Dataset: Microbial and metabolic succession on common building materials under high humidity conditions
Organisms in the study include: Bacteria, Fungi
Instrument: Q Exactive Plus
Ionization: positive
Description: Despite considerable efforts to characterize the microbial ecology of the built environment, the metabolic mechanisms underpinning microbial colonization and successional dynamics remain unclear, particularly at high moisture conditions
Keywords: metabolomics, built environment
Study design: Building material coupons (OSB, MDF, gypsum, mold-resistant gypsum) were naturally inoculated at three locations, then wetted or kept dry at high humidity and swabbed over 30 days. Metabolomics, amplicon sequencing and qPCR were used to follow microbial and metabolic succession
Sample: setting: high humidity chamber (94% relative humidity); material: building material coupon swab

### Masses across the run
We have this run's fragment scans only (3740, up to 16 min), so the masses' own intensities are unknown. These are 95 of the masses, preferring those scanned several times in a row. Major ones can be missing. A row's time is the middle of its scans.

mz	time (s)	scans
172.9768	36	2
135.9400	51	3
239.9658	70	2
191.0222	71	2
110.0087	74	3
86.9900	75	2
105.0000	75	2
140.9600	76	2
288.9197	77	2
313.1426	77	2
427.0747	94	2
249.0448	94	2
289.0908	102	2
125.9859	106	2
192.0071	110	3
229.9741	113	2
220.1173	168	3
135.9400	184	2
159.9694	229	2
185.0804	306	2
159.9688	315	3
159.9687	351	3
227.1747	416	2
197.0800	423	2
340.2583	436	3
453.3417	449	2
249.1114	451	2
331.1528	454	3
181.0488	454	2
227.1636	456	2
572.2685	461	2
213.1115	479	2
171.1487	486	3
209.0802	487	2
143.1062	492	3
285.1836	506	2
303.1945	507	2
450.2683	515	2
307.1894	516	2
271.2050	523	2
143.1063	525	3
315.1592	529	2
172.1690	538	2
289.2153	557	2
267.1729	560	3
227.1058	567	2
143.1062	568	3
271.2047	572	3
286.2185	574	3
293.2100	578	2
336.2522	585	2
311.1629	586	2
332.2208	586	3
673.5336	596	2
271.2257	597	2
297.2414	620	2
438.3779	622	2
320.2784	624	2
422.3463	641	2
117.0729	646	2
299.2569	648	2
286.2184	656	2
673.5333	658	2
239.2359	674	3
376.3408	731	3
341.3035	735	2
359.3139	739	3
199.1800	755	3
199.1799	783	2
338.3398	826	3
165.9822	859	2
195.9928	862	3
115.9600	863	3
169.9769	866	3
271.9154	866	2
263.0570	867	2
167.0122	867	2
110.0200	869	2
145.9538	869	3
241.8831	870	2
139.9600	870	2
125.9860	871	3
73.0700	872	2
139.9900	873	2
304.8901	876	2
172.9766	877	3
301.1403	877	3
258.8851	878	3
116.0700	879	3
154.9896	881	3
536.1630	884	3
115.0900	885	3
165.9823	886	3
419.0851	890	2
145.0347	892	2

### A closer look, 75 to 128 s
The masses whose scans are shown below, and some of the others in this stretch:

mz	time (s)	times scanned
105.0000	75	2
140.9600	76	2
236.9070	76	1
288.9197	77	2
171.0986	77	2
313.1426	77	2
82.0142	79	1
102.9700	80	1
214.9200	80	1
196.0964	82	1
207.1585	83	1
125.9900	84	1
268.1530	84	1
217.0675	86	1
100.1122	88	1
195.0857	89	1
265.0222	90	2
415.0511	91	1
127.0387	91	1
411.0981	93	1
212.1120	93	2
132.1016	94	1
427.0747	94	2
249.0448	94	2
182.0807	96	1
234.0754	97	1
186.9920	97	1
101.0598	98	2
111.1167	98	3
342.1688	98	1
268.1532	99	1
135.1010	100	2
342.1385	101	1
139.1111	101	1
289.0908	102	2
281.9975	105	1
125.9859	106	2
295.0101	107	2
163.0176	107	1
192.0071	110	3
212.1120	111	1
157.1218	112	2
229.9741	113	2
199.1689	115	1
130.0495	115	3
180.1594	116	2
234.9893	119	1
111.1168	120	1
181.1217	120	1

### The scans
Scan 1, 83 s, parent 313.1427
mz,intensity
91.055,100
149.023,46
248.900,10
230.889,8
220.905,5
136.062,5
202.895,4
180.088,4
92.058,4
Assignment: [M+H]+ of C19H20O4: Benzyl butyl phthalate, CCCCOC(=O)c1ccccc1C(=O)OCc1ccccc1, or an isomer much like it. Estimated probability 0.98. Class: Benzene and substituted derivatives.
Chance of each structure for C19H20O4 [M+H]+:
Benzyl butyl phthalate, CCCCOC(=O)c1ccccc1C(=O)OCc1ccccc1 (0.47)
other (0.53)
Assigned peaks:
91.055 C7H7+
149.023 C8H5O3+ (C11H16O lost)

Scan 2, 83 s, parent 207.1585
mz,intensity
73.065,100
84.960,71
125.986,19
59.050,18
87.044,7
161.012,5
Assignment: Ion C10H23O4+, likely [M+H]+ of C10H22O4; structure open. Estimated probability 0.93. Class: Organooxygen compounds.
Chance of each structure for C10H22O4 [M+H]+:
COCC(C)OCC(C)OCC(C)O (0.29)
2-[2-(2-methoxypropoxy)propoxy]propan-1-ol, COC(C)COC(C)COC(C)CO (0.11)
2-[1-(1-methoxypropan-2-yloxy)propan-2-yloxy]propan-1-ol, COCC(C)OCC(C)OC(C)CO (0.04)
1-[1-(2-methoxypropoxy)propan-2-yloxy]propan-2-ol, COC(C)COCC(C)OCC(C)O (0.04)
other (0.52)
Assigned peaks:
59.050 C3H7O+ (C7H16O3 lost)
73.065 C4H9O+ (C6H14O3 lost)
87.044 C4H7O2+

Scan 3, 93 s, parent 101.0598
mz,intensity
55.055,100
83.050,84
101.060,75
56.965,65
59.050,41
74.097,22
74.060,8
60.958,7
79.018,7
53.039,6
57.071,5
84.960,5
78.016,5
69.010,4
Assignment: Ion C5H9O2+, likely [M+H]+ of C5H8O2; structure open. Estimated probability 0.99.
Chance of each structure for C5H8O2 [M+H]+:
Acetylacetone, CC(=O)CC(C)=O (0.35)
4-Oxopentanal, CC(=O)CCC=O (0.10)
Glutaraldehyde, O=CCCCC=O (0.09)
other (0.46)
Assigned peaks:
53.039 C4H5+ (CH4O2 lost)
55.055 C4H7+ (CH2O2 lost)
57.071 C4H9+ (CO2 lost)
59.050 C3H7O+ (C2H2O lost)
83.050 C5H7O+ (H2O lost)
101.060 C5H9O2+ precursor

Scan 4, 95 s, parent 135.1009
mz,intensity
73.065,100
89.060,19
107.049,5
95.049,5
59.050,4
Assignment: Composition C6H15O3+; not identified further. Estimated probability 1.00. Class: Organooxygen compounds.
Assigned peaks:
59.050 C3H7O+ (C3H8O2 lost)
73.065 C4H9O+ (C2H6O2 lost)
89.060 C4H9O2+ (C2H6O lost)

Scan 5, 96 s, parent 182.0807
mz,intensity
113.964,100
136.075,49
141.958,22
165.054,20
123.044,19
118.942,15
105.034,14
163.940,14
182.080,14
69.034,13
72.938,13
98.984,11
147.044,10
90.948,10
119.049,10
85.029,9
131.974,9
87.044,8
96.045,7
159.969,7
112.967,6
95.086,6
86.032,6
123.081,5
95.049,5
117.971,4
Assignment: Composition C9H12NO3+; not identified further. Much of the strong signal is not assigned to this ion.

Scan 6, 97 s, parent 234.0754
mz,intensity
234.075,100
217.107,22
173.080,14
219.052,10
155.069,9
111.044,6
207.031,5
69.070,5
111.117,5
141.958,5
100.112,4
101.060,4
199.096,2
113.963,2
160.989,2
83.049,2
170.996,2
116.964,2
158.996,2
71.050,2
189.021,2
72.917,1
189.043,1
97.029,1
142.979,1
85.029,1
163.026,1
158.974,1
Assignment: Ion formula probably C12H12NO4+. This ion alone may not settle the call.

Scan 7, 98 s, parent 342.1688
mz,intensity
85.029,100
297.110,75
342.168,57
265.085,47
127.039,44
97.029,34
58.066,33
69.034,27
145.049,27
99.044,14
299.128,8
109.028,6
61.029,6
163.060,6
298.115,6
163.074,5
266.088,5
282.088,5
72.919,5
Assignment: Formula only (level 4): ion C20H24NO4+; adduct uncertain.
Assigned peaks:
58.066 C3H8N+
61.029 C2H5O2+
69.034 C4H5O+
85.029 C4H5O2+
97.029 C5H5O2+
99.044 C5H7O2+
109.028 C6H5O2+
127.039 C6H7O3+
145.049 C6H9O4+ (C14H15N lost)
163.074 C10H11O2+ (C10H13NO2 lost)
265.085 C17H13O3+
297.110 C18H17O4+ (C2H7N lost)
299.128 C18H19O4+ (C2H5N lost)
342.168 C20H24NO4+ precursor

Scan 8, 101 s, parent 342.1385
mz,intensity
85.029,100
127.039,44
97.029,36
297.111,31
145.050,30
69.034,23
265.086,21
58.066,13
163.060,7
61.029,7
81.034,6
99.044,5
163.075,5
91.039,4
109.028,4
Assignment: Ion C12H24NO10+, likely [M+NH4]+ of C12H20O10; structure open. Estimated probability 0.94.
Chance of each structure for C12H20O10 [M+NH4]+:
bis-fructose 2',1:2,1'-dianhydride, OCC1OC2(COC3(CO2)OC(CO)C(O)C3O)C(O)C1O (0.11)
OCC1OC(O)C(O)C(O)C1OC1OC2COC(C2O)C1O (0.10)
OCC1OC2OCC3(OCC(O)C(O)C3O)OC2C(O)C1O (0.10)
OCC1OC2OC3C(OC(CO)C(O)C3O)OC2C(O)C1O (0.10)
OCC1OC2OCC3(OC(CO)C(O)C3O)OC2C(O)C1O (0.09)
other (0.50)
Assigned peaks:
61.029 C2H5O2+
69.034 C4H5O+
81.034 C5H5O+
85.029 C4H5O2+
91.039 C3H7O3+
97.029 C5H5O2+
99.044 C5H7O2+
109.028 C6H5O2+
127.039 C6H7O3+
145.050 C6H9O4+ (C6H15NO6 lost)
163.060 C6H11O5+ (C6H13NO5 lost)
163.075 C10H11O2+

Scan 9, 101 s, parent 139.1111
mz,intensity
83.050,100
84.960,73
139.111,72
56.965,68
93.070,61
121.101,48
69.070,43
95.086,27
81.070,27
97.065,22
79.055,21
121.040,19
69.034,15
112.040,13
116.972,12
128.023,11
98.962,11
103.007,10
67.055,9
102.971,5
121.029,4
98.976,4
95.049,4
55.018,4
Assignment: Composition C9H15O+; not identified further. Estimated probability 1.00.
Chance of each structure for C9H14O [M+H]+:
Trans,cis-2,6-Nonadienal, CCC=CCCC=CC=O (0.14)
7-methyloct-6-en-1-yn-3-ol, C#CC(O)CCC=C(C)C (0.05)
CC(C)C1C=CC(=O)CC1 (0.05)
other (0.76)
Assigned peaks:
55.018 C3H3O+ (C6H12 lost)
67.055 C5H7+ (C4H8O lost)
69.034 C4H5O+ (C5H10 lost)
69.070 C5H9+ (C4H6O lost)
79.055 C6H7+ (C3H8O lost)
81.070 C6H9+ (C3H6O lost)
83.050 C5H7O+ (C4H8 lost)
93.070 C7H9+ (C2H6O lost)
95.049 C6H7O+ (C3H8 lost)
95.086 C7H11+ (C2H4O lost)
97.065 C6H9O+ (C3H6 lost)
121.101 C9H13+ (H2O lost)
139.111 C9H15O+ precursor

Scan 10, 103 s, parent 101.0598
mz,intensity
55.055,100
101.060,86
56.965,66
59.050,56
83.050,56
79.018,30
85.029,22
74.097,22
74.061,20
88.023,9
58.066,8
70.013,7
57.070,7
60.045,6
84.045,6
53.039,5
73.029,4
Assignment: Ion C5H9O2+, likely [M+H]+ of C5H8O2; structure open. Estimated probability 0.98.
Chance of each structure for C5H8O2 [M+H]+:
Acetylacetone, CC(=O)CC(C)=O (0.35)
4-Oxopentanal, CC(=O)CCC=O (0.10)
Glutaraldehyde, O=CCCCC=O (0.09)
other (0.46)
Assigned peaks:
53.039 C4H5+ (CH4O2 lost)
55.055 C4H7+ (CH2O2 lost)
57.070 C4H9+ (CO2 lost)
59.050 C3H7O+ (C2H2O lost)
73.029 C3H5O2+ (C2H4 lost)
83.050 C5H7O+ (H2O lost)
85.029 C4H5O2+ (CH4 lost)
101.060 C5H9O2+ precursor

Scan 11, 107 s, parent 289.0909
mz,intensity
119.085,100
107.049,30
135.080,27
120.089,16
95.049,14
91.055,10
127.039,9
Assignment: Ion C12H17O8+, likely [M+H]+ of C12H16O8; structure open. Estimated probability 0.96.
Assigned peaks:
91.055 C7H7+ (C5H10O8 lost)
95.049 C6H7O+ (C6H10O7 lost)
107.049 C7H7O+ (C5H10O7 lost)
119.085 C9H11+ (C3H6O8 lost)
127.039 C6H7O3+ (C6H10O5 lost)
135.080 C9H11O+ (C3H6O7 lost)

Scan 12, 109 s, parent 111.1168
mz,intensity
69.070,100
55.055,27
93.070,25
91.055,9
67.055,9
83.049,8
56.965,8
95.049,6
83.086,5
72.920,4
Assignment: Composition C8H15+; not identified further. Estimated probability 1.00.
Assigned peaks:
55.055 C4H7+ (C4H8 lost)
67.055 C5H7+ (C3H8 lost)
69.070 C5H9+ (C3H6 lost)
83.086 C6H11+ (C2H4 lost)

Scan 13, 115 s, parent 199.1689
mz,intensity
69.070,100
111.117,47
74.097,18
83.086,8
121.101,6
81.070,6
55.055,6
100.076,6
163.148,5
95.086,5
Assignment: Composition C12H23O2+; not identified further. Estimated probability 1.00.
Assigned peaks:
55.055 C4H7+ (C8H16O2 lost)
69.070 C5H9+ (C7H14O2 lost)
81.070 C6H9+ (C6H14O2 lost)
83.086 C6H11+ (C6H12O2 lost)
95.086 C7H11+ (C5H12O2 lost)
111.117 C8H15+ (C4H8O2 lost)
121.101 C9H13+
163.148 C12H19+ (2 H2O lost)

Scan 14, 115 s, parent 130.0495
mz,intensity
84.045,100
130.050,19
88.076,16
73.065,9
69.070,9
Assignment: Composition C5H8NO3+; not identified further. Estimated probability 1.00.
Assigned peaks:
84.045 C4H6NO+ (CH2O2 lost)
130.050 C5H8NO3+ precursor

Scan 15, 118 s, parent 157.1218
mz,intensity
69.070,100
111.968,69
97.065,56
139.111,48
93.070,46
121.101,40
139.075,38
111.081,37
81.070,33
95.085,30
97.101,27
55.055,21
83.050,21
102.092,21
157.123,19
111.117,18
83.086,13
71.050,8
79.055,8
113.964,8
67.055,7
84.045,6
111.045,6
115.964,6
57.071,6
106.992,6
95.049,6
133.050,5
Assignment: Ion C9H17O2+, likely [M+H]+ of C9H16O2; structure open. Estimated probability 0.98.
Chance of each structure for C9H16O2 [M+H]+:
Delta-nonalactone, CCCCC1CCCC(=O)O1 (0.11)
Hept-trans-2-en-1-yl acetate, CCCCC=CCOC(C)=O (0.07)
Allyl hexanoate, C=CCOC(=O)CCCCC (0.07)
hex-2-en-1-yl propanoate, CCCC=CCOC(=O)CC (0.04)
other (0.71)
Assigned peaks:
55.055 C4H7+ (C5H10O2 lost)
57.071 C4H9+ (C5H8O2 lost)
67.055 C5H7+ (C4H10O2 lost)
69.070 C5H9+ (C4H8O2 lost)
71.050 C4H7O+ (C5H10O lost)
79.055 C6H7+
81.070 C6H9+ (C3H8O2 lost)
83.050 C5H7O+ (C4H10O lost)
83.086 C6H11+ (C3H6O2 lost)
93.070 C7H9+
95.049 C6H7O+
95.085 C7H11+ (C2H6O2 lost)
97.065 C6H9O+ (C3H8O lost)
97.101 C7H13+ (C2H4O2 lost)
111.081 C7H11O+ (C2H6O lost)
111.117 C8H15+ (CH2O2 lost)
121.101 C9H13+ (2 H2O lost)
139.111 C9H15O+ (H2O lost)
157.123 C9H17O2+ precursor

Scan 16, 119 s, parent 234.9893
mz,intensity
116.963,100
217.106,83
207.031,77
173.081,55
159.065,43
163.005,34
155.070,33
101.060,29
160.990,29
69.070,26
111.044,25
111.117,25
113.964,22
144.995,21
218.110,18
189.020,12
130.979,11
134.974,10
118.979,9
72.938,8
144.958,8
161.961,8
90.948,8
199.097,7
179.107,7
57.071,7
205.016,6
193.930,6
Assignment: Mass differences fit C2H2O3 to 160.990. By mass alone: 111.044 C6H7O2+.

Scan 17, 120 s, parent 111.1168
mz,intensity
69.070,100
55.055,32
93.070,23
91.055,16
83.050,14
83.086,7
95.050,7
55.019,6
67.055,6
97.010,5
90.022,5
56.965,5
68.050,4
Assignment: Composition C8H15+; not identified further. Estimated probability 1.00.
Assigned peaks:
55.055 C4H7+ (C4H8 lost)
67.055 C5H7+ (C3H8 lost)
69.070 C5H9+ (C3H6 lost)
83.086 C6H11+ (C2H4 lost)

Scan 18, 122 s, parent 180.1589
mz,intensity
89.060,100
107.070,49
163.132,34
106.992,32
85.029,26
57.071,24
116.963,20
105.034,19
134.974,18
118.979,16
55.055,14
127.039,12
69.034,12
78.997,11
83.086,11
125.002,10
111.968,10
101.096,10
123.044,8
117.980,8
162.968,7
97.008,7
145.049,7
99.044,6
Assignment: Composition C8H22NO3+; not identified further. Estimated probability 0.90.
Assigned peaks:
55.055 C4H7+
57.071 C4H9+
69.034 C4H5O+
83.086 C6H11+
89.060 C4H9O2+
101.096 C6H13O+
107.070 C4H11O3+ (C4H11N lost)
163.132 C8H19O3+ (NH3 lost)

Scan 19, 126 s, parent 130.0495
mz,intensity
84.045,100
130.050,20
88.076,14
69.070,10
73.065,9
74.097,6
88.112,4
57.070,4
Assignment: Composition C5H8NO3+; not identified further. Estimated probability 1.00.
Assigned peaks:
84.045 C4H6NO+ (CH2O2 lost)
130.050 C5H8NO3+ precursor

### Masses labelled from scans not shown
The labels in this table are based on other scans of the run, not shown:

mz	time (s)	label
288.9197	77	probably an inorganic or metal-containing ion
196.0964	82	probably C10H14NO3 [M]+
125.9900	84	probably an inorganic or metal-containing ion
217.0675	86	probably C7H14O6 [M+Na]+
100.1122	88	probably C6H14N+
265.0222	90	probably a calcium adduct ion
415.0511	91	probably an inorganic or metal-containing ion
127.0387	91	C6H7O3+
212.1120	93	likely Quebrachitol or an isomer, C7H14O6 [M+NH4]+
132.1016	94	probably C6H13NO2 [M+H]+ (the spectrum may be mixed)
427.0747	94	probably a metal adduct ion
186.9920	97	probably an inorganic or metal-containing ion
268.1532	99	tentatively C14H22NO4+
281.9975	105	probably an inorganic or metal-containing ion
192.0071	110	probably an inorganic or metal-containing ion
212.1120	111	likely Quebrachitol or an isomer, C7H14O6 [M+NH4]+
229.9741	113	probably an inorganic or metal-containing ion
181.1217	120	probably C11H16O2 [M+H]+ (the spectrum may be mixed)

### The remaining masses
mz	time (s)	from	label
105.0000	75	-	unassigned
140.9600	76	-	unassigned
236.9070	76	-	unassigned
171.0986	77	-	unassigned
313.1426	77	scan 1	Benzyl butyl phthalate or an isomer, C19H20O4 [M+H]+, usually a lab contaminant
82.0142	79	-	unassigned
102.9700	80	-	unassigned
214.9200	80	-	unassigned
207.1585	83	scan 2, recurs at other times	probably C10H22O4 [M+H]+ (perhaps background, or a peak's tail)
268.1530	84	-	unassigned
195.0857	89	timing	probably [M+H]+ of the molecule that gives 212.1120 (likely Quebrachitol or an isomer)
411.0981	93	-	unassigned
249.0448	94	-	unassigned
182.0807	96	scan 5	probably C9H12NO3+ (the spectrum may be mixed)
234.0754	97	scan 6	tentatively C12H12NO4+
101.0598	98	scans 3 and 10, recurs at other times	probably C5H8O2 [M+H]+ (perhaps background, or a peak's tail)
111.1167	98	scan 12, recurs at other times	C8H15+ (perhaps background, or a peak's tail)
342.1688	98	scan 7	C20H24NO4+
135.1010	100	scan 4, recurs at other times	C6H15O3+ (perhaps background, or a peak's tail)
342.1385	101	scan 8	probably C12H20O10 [M+NH4]+
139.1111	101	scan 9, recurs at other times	C9H15O+ (perhaps background, or a peak's tail)
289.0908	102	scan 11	probably C12H16O8 [M+H]+
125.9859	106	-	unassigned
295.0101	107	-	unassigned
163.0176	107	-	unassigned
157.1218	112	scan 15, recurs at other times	probably C9H16O2 [M+H]+ (perhaps background, or a peak's tail)
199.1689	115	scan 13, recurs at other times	C12H23O2+ (perhaps background, or a peak's tail)
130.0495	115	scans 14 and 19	C5H8NO3+
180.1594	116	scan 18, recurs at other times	C8H22NO3+ (perhaps background, or a peak's tail)
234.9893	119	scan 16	unassigned
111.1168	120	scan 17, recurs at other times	C8H15+ (perhaps background, or a peak's tail)

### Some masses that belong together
- At 93 s, 2 masses probably come from one molecule, likely Quebrachitol or an isomer (C7H14O6): 212.1120 [M+NH4]+ and 195.0857 [M+H]+.